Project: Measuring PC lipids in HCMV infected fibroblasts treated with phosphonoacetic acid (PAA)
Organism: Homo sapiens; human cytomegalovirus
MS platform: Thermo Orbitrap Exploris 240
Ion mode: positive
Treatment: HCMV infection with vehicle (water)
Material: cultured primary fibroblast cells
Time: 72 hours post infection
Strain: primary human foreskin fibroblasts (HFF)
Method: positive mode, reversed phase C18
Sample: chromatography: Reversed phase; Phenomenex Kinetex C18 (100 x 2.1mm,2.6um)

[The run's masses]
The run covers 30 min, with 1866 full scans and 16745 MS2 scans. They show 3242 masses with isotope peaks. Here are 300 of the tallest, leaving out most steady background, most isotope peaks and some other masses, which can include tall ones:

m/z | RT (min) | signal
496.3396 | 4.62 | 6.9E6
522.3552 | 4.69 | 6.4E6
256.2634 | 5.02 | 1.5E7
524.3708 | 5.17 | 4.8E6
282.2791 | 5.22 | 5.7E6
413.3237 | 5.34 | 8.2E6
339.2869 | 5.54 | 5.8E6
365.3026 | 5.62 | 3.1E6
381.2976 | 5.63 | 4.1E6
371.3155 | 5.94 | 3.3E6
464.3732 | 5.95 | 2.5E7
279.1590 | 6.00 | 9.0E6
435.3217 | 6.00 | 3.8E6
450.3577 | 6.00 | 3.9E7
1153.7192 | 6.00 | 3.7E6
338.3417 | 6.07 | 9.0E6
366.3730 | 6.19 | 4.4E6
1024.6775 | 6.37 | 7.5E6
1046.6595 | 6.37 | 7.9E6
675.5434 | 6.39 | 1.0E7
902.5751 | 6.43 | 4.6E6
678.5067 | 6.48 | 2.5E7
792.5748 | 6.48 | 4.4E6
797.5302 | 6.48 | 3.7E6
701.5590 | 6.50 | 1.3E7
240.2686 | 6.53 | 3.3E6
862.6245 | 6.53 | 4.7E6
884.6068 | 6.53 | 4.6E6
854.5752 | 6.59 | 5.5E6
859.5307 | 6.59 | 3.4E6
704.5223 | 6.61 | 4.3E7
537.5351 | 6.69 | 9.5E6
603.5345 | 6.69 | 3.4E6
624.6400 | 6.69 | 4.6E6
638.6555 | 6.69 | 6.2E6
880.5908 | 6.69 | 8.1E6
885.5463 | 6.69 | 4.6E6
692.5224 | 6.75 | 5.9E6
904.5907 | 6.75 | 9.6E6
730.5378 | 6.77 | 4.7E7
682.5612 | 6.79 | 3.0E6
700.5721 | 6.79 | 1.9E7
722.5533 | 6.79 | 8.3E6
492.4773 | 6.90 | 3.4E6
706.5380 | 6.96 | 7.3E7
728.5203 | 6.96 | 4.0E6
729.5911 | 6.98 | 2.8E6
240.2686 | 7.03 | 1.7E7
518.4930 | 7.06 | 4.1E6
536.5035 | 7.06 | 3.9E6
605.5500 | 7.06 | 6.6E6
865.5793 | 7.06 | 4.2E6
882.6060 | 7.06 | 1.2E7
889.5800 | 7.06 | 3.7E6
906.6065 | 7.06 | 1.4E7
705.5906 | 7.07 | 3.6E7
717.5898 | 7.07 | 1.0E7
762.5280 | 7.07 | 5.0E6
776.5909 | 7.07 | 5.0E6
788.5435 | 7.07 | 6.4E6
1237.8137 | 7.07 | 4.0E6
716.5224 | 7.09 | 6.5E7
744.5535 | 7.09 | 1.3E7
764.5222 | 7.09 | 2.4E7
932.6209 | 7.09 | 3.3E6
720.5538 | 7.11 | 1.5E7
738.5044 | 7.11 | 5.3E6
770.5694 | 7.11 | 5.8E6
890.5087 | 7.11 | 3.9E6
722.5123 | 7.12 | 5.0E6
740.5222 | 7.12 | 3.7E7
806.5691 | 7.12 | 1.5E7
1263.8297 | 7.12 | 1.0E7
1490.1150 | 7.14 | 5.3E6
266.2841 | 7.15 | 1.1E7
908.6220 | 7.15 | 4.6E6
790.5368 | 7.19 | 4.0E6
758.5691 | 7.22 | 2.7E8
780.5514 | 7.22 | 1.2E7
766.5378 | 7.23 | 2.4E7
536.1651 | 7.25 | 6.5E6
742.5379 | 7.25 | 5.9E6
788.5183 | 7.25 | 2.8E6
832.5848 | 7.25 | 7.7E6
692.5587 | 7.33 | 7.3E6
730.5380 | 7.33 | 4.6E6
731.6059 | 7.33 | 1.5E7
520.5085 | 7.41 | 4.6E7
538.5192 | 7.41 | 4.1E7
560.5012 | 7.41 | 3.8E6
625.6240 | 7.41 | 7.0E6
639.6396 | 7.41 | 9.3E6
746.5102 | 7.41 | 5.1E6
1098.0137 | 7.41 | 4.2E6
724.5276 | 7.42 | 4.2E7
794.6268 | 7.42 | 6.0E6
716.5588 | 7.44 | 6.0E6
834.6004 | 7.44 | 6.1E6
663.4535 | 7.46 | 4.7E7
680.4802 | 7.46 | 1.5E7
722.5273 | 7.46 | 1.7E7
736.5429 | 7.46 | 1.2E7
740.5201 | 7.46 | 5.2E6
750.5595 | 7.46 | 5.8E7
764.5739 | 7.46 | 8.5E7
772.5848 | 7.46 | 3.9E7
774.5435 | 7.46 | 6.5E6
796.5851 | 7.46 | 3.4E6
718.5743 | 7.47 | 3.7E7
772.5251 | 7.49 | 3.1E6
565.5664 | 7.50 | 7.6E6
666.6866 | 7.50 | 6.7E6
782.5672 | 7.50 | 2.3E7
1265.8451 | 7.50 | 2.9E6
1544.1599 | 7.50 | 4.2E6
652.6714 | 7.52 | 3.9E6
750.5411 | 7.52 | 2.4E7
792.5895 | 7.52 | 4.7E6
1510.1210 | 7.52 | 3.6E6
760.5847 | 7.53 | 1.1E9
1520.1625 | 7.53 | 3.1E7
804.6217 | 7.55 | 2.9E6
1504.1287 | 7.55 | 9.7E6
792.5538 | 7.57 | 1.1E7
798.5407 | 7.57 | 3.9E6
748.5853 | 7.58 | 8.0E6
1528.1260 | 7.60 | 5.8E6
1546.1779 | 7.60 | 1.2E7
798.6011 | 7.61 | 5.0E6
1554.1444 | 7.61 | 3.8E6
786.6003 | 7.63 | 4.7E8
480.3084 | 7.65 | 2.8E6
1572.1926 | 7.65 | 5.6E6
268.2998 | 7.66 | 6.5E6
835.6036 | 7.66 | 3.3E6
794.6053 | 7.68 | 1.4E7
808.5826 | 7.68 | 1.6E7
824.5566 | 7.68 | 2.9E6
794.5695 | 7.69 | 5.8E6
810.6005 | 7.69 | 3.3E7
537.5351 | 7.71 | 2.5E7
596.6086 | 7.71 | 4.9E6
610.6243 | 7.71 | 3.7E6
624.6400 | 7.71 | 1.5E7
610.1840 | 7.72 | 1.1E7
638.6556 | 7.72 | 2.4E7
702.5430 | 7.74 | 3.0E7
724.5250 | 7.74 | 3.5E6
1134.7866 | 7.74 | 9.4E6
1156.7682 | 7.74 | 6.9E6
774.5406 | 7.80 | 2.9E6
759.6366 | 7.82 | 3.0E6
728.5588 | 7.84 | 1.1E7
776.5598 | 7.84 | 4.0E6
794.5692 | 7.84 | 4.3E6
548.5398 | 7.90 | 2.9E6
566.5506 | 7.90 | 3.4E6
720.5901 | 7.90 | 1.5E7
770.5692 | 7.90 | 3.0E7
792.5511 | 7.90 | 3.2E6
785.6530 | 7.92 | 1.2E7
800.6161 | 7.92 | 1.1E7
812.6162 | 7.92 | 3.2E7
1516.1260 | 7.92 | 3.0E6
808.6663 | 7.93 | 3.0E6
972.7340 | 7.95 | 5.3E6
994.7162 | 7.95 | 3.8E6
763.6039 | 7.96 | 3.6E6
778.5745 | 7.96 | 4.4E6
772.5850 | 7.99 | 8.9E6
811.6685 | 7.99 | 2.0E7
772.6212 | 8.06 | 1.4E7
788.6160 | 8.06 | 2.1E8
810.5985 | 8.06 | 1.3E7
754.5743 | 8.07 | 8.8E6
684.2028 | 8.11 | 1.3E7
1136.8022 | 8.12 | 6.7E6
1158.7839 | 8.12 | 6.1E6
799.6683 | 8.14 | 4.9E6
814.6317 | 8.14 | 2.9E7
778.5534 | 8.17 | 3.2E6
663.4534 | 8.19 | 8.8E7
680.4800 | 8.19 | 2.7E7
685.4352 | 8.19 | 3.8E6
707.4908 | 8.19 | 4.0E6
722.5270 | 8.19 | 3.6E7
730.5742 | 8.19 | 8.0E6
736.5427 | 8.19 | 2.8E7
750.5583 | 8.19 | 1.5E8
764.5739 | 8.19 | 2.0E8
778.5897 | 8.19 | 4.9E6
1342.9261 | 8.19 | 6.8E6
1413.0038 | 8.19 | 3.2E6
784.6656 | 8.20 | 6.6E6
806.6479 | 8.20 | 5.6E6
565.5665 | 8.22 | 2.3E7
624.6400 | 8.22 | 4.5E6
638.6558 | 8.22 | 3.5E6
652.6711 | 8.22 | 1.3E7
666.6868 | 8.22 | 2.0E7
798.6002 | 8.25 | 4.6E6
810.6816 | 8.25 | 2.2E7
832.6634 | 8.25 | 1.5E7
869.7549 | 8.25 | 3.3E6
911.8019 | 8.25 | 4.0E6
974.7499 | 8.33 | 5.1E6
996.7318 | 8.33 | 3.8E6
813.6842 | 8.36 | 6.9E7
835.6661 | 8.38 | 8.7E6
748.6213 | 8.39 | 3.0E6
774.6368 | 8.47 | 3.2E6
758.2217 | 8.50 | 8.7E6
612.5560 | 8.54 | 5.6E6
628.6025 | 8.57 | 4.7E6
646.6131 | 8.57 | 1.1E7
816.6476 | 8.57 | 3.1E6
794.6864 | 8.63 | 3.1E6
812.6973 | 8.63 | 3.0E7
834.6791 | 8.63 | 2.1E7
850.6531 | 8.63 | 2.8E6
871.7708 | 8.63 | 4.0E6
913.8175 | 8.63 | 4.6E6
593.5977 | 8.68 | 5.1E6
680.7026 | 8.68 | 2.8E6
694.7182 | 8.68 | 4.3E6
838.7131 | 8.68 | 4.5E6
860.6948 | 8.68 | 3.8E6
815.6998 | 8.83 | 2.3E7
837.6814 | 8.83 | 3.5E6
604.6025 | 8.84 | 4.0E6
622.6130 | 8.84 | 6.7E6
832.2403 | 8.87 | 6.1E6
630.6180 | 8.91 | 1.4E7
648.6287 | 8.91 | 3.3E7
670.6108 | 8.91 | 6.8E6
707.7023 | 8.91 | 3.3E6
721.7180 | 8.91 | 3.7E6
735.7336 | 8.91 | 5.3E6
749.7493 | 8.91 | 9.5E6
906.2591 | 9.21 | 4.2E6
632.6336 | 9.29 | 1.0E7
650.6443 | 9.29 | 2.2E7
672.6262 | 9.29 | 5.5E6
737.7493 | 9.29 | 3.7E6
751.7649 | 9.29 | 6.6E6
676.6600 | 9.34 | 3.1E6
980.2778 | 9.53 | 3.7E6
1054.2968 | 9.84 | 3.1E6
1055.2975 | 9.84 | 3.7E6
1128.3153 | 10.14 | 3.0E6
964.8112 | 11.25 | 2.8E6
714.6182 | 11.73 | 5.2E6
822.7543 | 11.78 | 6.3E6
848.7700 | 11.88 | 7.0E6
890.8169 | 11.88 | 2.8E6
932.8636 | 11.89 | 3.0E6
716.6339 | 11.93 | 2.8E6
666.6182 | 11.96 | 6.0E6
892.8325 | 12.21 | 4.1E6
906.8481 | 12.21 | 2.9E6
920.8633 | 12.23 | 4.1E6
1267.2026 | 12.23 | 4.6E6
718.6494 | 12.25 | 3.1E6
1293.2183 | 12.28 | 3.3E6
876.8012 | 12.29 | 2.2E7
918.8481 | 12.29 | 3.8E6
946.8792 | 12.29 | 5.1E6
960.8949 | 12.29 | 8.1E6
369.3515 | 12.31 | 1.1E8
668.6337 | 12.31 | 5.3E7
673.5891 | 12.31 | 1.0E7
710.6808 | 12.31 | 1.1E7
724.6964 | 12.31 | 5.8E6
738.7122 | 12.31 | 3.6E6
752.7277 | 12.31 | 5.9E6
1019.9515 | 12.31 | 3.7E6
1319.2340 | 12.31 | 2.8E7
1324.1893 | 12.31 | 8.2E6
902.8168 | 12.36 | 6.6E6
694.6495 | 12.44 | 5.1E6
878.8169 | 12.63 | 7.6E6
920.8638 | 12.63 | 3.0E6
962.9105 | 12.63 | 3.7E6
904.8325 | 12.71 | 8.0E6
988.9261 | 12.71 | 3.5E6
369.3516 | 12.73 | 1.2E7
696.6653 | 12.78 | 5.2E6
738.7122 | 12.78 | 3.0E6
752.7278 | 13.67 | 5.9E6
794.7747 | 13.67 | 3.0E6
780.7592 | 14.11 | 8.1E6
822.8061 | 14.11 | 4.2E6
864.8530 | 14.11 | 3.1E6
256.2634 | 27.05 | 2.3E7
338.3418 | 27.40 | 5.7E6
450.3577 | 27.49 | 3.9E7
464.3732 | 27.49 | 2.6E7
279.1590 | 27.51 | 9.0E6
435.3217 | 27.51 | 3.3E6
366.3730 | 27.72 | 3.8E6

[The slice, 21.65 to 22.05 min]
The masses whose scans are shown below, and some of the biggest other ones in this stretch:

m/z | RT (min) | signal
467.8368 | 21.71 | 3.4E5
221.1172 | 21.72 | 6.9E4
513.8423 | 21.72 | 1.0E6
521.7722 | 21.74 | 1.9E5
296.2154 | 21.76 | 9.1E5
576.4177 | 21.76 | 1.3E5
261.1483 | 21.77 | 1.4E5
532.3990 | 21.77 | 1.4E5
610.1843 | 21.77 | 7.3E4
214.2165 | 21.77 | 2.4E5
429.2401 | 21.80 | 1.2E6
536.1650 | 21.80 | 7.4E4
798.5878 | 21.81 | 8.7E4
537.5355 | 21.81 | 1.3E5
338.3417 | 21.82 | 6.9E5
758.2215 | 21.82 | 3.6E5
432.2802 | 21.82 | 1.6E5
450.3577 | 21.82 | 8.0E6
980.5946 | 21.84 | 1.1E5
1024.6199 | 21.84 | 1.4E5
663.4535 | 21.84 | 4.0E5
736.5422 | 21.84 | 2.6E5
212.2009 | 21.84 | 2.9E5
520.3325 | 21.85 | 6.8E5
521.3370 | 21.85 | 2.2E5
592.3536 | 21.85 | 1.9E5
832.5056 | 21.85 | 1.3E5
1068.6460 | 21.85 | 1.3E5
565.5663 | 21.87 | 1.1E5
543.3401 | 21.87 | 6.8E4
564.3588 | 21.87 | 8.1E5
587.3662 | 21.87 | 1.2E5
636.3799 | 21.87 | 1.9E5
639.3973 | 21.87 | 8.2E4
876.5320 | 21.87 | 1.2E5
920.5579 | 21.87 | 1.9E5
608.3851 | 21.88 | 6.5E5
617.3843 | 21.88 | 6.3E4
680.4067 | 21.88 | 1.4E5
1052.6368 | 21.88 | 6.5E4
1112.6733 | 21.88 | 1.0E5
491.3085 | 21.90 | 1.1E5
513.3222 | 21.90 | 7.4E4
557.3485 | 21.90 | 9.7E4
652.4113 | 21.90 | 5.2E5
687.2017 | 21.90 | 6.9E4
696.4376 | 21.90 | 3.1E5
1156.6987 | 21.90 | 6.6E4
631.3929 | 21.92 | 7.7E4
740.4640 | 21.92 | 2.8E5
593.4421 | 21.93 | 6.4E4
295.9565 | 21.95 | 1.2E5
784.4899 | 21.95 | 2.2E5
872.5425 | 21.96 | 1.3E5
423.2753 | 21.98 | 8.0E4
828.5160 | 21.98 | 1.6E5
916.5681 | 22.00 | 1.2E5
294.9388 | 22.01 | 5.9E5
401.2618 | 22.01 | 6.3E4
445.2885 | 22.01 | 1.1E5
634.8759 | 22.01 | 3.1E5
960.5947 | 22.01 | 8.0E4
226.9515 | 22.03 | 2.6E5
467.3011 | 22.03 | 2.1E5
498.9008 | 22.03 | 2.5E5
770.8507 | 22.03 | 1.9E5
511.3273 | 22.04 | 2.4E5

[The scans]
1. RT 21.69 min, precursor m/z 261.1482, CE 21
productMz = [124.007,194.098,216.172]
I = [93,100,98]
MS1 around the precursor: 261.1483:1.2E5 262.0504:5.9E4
Ion formula probably C16H21O3+. This scan alone may not settle the call.

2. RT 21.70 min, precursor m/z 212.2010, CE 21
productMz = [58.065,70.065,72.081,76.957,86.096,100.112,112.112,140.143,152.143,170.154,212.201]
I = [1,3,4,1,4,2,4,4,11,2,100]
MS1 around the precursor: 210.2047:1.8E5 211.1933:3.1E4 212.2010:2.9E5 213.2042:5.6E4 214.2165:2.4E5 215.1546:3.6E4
Composition C13H26NO+; not identified further.
Assigned peaks:
  58.065 C3H8N+
  70.065 C4H8N+
  72.081 C4H10N+
  86.096 C5H12N+
  100.112 C6H14N+
  112.112 C7H14N+
  140.143 C9H18N+ loss of C4H8O
  152.143 C10H18N+ loss of C3H8O
  170.154 C10H20NO+ loss of C3H6
  212.201 precursor

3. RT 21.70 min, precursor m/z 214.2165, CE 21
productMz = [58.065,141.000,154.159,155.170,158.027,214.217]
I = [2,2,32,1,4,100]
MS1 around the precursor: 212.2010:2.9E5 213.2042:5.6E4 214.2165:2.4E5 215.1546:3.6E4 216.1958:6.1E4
C13H28NO+; most likely C13H27NO as [M+H]+. No structure assigned.
Assigned peaks:
  58.065 C3H8N+
  154.159 C10H20N+ loss of C3H8O
  214.217 precursor

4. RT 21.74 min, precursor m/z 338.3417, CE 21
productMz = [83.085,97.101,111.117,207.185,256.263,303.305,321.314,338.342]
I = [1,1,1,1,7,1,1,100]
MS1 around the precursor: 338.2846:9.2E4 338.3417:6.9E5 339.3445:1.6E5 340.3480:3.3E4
C22H44NO+; most likely C22H43NO as [M+H]+. No structure assigned.
Assigned peaks:
  83.085 C6H11+
  97.101 C7H13+
  111.117 C8H15+
  256.263 C16H34NO+ loss of C6H10
  303.305 C22H39+ loss of H2O + NH3
  321.314 C22H41O+ loss of NH3
  338.342 precursor
Chance of each structure for C22H43NO [M+H]+:
  N-cyclohexylhexadecanamide, CCCCCCCCCCCCCCCC(=O)NC1CCCCC1 (0.11)
  something else (0.89)

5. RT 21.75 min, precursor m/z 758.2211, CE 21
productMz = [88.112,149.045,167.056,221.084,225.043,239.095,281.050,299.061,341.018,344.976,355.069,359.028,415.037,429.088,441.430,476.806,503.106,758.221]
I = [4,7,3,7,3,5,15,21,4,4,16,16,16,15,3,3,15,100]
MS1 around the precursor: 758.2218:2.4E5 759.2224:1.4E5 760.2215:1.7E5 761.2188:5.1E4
No annotation.

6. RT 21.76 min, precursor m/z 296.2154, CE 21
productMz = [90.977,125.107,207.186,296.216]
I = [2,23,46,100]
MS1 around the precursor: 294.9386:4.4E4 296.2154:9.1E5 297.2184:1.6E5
Ranked ion formulas (unconfirmed): C16H30N3S+, score 0.85. If right, neutral C16H29N3S, [M+H]+. If C16H30N3S+: fragment formulas: 207.186 C13H23N2+, 125.107 C7H13N2+.

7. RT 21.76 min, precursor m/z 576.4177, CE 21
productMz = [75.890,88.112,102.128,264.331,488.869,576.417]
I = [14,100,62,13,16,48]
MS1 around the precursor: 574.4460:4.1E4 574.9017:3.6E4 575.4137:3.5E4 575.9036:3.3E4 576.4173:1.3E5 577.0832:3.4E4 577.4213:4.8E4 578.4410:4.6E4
Ranked ion formulas (unconfirmed): C34H59NO4P+, score 0.18.

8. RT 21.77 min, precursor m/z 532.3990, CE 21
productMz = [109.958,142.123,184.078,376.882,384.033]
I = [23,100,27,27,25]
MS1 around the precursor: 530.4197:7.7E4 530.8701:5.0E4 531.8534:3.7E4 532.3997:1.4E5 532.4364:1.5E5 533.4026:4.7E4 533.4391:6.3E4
Ranked ion formulas (unconfirmed): C32H54NO5+, score 0.09. The spectrum may be mixed.

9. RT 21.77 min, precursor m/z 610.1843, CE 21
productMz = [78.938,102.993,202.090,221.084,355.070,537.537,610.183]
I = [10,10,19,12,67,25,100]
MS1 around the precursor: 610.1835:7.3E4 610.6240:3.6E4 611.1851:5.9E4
Likely siloxane background ion. This scan alone may not settle the call.

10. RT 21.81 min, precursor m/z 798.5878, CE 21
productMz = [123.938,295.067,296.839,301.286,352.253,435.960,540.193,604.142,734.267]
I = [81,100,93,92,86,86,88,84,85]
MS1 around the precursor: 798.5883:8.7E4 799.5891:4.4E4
Ion formula probably C48H80NO8+. This ion alone may not settle the call. Much of the strong signal is not assigned to this ion.

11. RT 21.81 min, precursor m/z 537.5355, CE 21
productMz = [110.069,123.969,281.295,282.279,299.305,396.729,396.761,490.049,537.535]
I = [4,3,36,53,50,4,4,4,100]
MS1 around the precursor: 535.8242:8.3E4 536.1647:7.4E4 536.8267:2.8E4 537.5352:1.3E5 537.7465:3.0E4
Likely N-[2-(hexadecanoylamino)ethyl]hexadecanamide, CCCCCCCCCCCCCCCC(=O)NCCNC(=O)CCCCCCCCCCCCCCC or a close isomer (C34H68N2O2, [M+H]+). Likely class: Fatty Acyls.
Assigned peaks:
  281.295 C18H37N2+
  282.279 C18H36NO+
  299.305 C18H39N2O+
  537.535 precursor

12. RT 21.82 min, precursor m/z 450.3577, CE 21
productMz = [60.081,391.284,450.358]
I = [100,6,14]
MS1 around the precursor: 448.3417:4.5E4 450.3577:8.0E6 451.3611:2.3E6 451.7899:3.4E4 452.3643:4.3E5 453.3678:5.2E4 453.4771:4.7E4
Composition C27H48NO4+; not identified further.
Assigned peaks:
  60.081 C3H10N+
  391.284 C24H39O4+ loss of C3H9N
  450.358 precursor

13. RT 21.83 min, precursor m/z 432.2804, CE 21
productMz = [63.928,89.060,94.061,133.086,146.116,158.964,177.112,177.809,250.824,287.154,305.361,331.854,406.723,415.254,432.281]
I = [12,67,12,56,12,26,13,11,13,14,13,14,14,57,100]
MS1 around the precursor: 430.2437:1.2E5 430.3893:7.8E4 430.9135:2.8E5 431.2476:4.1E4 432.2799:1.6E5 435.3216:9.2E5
[M+NH4]+ of C18H38O10, probably Nonaethylene glycol, OCCOCCOCCOCCOCCOCCOCCOCCOCCO. Likely class: Organooxygen compounds. This scan alone may not settle the call.
Assigned peaks:
  89.060 C4H9O2+ from *CCOCCO
  133.086 C6H13O3+ from *CCOCCOCCO
  177.112 C8H17O4+ from *CCOCCOCCOCCO
  415.254 C18H39O10+ loss of NH3
  432.281 precursor
Chance of each structure for C18H38O10 [M+NH4]+:
  Nonaethylene glycol, OCCOCCOCCOCCOCCOCCOCCOCCOCCO (0.82)
  something else (0.18)

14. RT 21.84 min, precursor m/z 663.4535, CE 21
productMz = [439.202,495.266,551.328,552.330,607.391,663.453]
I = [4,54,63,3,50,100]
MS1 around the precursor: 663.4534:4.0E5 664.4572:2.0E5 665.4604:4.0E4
Likely Tris(2,4-di-tert-butylphenyl)phosphate, CC(C)(C)c1ccc(OP(=O)(Oc2ccc(C(C)(C)C)cc2C(C)(C)C)Oc2ccc(C(C)(C)C)cc2C(C)(C)C)c(C(C)(C)C)c1 or a close isomer (C42H63O4P, [M+H]+).
Assigned peaks:
  439.202 C26H32O4P+
  495.266 C30H40O4P+
  551.328 C34H48O4P+
  607.391 C38H56O4P+ loss of C4H8
  663.453 precursor
Chance of each structure for C42H63O4P [M+H]+:
  Tris(2,4-di-tert-butylphenyl)phosphate, CC(C)(C)c1ccc(OP(=O)(Oc2ccc(C(C)(C)C)cc2C(C)(C)C)Oc2ccc(C(C)(C)C)cc2C(C)(C)C)c(C(C)(C)C)c1 (0.40)
  tris(3,5-ditert-butylphenyl) phosphate, CC(C)(C)c1cc(OP(=O)(Oc2cc(C(C)(C)C)cc(C(C)(C)C)c2)Oc2cc(C(C)(C)C)cc(C(C)(C)C)c2)cc(C(C)(C)C)c1 (0.04)
  something else (0.56)

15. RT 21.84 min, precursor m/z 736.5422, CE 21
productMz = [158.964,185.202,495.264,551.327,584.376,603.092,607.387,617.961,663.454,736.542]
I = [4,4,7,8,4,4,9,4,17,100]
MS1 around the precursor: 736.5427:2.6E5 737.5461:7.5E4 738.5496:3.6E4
Ion formula probably C51H71NNaO+. This scan alone may not settle the call.
Assigned peaks:
  495.264 C35H36NaO+
  551.327 C39H44NaO+
  663.454 C47H60NaO+ loss of C4H11N
  736.542 precursor

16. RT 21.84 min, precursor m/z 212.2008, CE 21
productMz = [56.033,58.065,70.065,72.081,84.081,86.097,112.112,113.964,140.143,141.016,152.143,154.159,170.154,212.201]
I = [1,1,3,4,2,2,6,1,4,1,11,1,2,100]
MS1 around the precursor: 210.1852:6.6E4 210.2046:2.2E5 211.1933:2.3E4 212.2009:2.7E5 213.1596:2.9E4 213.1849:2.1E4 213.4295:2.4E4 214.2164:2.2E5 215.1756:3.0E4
Composition C13H26NO+; not identified further.
Assigned peaks:
  58.065 C3H8N+
  70.065 C4H8N+
  72.081 C4H10N+
  84.081 C5H10N+
  86.097 C5H12N+
  112.112 C7H14N+
  140.143 C9H18N+ loss of C4H8O
  152.143 C10H18N+ loss of C3H8O
  154.159 C10H20N+ loss of C3H6O
  170.154 C10H20NO+ loss of C3H6
  212.201 precursor

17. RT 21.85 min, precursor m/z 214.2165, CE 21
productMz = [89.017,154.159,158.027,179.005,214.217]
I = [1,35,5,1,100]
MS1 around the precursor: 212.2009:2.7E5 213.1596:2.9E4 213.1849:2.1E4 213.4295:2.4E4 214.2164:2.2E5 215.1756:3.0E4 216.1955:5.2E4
C13H28NO+; most likely C13H27NO as [M+H]+. No structure assigned.
Assigned peaks:
  154.159 C10H20N+ loss of C3H8O
  214.217 precursor

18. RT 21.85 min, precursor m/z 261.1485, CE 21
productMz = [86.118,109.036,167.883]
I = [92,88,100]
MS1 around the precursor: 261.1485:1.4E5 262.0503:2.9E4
Composition C16H21O3+; not identified further. This ion alone may not settle the call.

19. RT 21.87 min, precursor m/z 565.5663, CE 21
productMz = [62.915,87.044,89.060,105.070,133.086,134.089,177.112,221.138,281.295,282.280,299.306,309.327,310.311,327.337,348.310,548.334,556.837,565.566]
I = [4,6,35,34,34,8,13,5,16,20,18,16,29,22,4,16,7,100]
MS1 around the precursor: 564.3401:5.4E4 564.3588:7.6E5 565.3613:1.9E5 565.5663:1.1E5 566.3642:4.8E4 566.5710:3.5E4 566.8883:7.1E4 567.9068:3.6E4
C36H73N2O2+; most likely C36H72N2O2 as [M+H]+. No structure assigned.
Assigned peaks:
  87.044 C4H7O2+
  105.070 C8H9+
  281.295 C18H37N2+
  282.280 C18H36NO+
  299.306 C18H39N2O+
  309.327 C20H41N2+
  310.311 C20H40NO+
  327.337 C20H43N2O+
  565.566 precursor
Chance of each structure for C36H72N2O2 [M+H]+:
  N-[2-(hexadecanoylamino)ethyl]octadecanamide, CCCCCCCCCCCCCCCCCC(=O)NCCNC(=O)CCCCCCCCCCCCCCC (0.48)
  something else (0.52)

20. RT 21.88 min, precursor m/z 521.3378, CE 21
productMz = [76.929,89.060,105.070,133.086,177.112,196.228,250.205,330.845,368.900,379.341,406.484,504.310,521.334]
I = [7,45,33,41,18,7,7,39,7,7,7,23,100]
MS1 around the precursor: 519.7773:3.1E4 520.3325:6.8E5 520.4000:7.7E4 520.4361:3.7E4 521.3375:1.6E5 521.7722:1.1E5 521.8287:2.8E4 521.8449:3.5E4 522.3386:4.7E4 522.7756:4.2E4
[M+NH4]+ of C22H46O12, probably undecaethylene glycol, OCCOCCOCCOCCOCCOCCOCCOCCOCCOCCOCCO. What was isolated is the M+1 isotope of that ion. The spectrum may be mixed.

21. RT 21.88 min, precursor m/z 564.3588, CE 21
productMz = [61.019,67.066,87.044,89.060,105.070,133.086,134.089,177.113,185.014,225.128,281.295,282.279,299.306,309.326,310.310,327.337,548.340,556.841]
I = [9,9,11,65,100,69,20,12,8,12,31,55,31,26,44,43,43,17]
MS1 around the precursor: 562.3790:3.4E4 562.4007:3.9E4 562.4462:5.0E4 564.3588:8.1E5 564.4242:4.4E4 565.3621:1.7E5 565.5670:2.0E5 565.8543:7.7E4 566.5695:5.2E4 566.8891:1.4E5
Ion formula probably C24H54NO13+. Likely class: Organooxygen compounds.
Assigned peaks:
  87.044 C4H7O2+
  89.060 C4H9O2+
  105.070 C8H9+
  133.086 C6H13O3+
  177.113 C8H17O4+
  225.128 C16H17O+
  282.279 C18H36NO+
  310.310 C20H40NO+

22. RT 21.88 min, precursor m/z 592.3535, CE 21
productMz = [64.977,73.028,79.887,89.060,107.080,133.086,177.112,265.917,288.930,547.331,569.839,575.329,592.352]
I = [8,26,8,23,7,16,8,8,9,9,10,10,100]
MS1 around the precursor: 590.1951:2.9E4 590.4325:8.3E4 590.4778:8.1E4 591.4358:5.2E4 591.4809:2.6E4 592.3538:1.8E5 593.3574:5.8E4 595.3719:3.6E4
C25H54NO14+; most likely C25H50O14 as [M+NH4]+. No structure assigned. Likely class: Carboxylic acids and derivatives. This scan alone may not settle the call.
Assigned peaks:
  73.028 C3H5O2+
  89.060 C4H9O2+
  133.086 C6H13O3+
  177.112 C8H17O4+
  592.352 precursor
Chance of each structure for C25H50O14 [M+NH4]+:
  O=COCCOCCOCCOCCOCCOCCOCCOCCOCCOCCOCCOCCO (in silico) (0.17)
  COC(=O)COCCOCCOCCOCCOCCOCCOCCOCCOCCOCCOCCO (0.04)
  O=C(O)CCOCCOCCOCCOCCOCCOCCOCCOCCOCCOCCOCCO (0.04)
  something else (0.75)

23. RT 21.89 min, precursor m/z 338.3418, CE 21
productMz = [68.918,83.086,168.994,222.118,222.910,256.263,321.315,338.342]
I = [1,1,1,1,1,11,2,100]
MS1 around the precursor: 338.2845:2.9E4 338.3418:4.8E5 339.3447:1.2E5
C22H44NO+; most likely C22H43NO as [M+H]+. No structure assigned.
Assigned peaks:
  83.086 C6H11+
  256.263 C16H34NO+ loss of C6H10
  321.315 C22H41O+ loss of NH3
  338.342 precursor
Chance of each structure for C22H43NO [M+H]+:
  N-cyclohexylhexadecanamide, CCCCCCCCCCCCCCCC(=O)NC1CCCCC1 (0.11)
  something else (0.89)

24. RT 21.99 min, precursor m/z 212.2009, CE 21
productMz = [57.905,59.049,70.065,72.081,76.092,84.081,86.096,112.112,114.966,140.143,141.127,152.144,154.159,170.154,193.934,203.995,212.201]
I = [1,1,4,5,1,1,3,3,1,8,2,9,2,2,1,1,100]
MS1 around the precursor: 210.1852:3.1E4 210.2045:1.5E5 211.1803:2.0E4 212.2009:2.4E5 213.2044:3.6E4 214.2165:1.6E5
Composition C13H26NO+; not identified further.
Assigned peaks:
  59.049 C3H7O+
  70.065 C4H8N+
  72.081 C4H10N+
  84.081 C5H10N+
  86.096 C5H12N+
  112.112 C7H14N+
  140.143 C9H18N+ loss of C4H8O
  141.127 C9H17O+ loss of C4H9N
  152.144 C10H18N+ loss of C3H8O
  154.159 C10H20N+ loss of C3H6O
  170.154 C10H20NO+ loss of C3H6
  212.201 precursor

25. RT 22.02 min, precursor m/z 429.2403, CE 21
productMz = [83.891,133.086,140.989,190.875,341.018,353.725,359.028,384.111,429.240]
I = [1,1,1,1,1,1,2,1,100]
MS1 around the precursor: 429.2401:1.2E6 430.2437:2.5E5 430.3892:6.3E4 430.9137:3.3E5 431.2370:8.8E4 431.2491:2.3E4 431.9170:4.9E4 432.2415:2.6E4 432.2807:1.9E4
Likely siloxane background ion. This scan alone may not settle the call.

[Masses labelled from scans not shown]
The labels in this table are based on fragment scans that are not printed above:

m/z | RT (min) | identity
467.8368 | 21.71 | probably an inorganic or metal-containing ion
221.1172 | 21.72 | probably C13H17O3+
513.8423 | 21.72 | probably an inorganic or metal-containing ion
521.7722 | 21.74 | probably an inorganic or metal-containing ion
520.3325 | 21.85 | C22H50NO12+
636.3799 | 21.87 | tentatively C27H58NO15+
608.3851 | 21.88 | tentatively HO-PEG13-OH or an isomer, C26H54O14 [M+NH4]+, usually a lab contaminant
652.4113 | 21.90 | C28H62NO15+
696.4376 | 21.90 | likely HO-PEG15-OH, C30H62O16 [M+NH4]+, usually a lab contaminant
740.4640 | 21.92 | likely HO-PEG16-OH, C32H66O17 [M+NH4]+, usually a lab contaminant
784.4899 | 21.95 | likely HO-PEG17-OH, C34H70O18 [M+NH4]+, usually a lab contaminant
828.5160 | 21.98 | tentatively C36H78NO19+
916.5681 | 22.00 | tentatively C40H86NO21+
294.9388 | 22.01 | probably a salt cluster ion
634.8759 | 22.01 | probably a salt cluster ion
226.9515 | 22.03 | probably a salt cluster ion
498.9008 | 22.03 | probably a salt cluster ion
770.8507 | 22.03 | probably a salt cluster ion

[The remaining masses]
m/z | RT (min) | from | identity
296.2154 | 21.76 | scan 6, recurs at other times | unknown (perhaps background, or a peak's tail)
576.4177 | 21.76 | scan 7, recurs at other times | unknown (perhaps background, or a peak's tail)
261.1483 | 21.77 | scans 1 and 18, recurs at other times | tentatively C16H21O3+ (perhaps background, or a peak's tail)
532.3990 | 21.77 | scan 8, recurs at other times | unknown (perhaps background, or a peak's tail)
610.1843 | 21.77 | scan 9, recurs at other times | probably a siloxane background ion (perhaps background, or a peak's tail)
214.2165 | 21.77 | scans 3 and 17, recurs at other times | probably C13H27NO [M+H]+ (perhaps background, or a peak's tail)
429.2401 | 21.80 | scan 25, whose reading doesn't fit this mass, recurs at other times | unknown (perhaps background, or a peak's tail)
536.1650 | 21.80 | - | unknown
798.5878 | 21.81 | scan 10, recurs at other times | tentatively C48H80NO8+ (the spectrum may be mixed) (perhaps background, or a peak's tail)
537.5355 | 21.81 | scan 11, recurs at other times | likely N-[2-(hexadecanoylamino)ethyl]hexadecanamide or an isomer, C34H68N2O2 [M+H]+, usually a lab contaminant (perhaps background, or a peak's tail)
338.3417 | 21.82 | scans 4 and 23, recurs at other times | probably C22H43NO [M+H]+ (perhaps background, or a peak's tail)
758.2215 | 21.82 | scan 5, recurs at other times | unknown (perhaps background, or a peak's tail)
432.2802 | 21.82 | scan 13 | likely Nonaethylene glycol, C18H38O10 [M+NH4]+, usually a lab contaminant
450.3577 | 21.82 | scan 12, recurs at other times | C27H48NO4+ (perhaps background, or a peak's tail)
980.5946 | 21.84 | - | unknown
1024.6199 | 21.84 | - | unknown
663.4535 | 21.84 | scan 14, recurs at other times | likely Tris(2,4-di-tert-butylphenyl)phosphate or an isomer, C42H63O4P [M+H]+, usually a lab contaminant (perhaps background, or a peak's tail)
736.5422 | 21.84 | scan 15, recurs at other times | tentatively C51H71NNaO+ (perhaps background, or a peak's tail)
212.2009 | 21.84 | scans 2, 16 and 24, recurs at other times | C13H26NO+ (perhaps background, or a peak's tail)
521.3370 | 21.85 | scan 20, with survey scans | probably an isotope peak of 520.3325
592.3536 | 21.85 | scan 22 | probably C25H50O14 [M+NH4]+
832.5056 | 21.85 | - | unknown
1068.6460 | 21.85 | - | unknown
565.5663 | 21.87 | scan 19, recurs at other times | probably C36H72N2O2 [M+H]+ (perhaps background, or a peak's tail)
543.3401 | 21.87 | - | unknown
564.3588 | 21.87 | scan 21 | tentatively C24H54NO13+
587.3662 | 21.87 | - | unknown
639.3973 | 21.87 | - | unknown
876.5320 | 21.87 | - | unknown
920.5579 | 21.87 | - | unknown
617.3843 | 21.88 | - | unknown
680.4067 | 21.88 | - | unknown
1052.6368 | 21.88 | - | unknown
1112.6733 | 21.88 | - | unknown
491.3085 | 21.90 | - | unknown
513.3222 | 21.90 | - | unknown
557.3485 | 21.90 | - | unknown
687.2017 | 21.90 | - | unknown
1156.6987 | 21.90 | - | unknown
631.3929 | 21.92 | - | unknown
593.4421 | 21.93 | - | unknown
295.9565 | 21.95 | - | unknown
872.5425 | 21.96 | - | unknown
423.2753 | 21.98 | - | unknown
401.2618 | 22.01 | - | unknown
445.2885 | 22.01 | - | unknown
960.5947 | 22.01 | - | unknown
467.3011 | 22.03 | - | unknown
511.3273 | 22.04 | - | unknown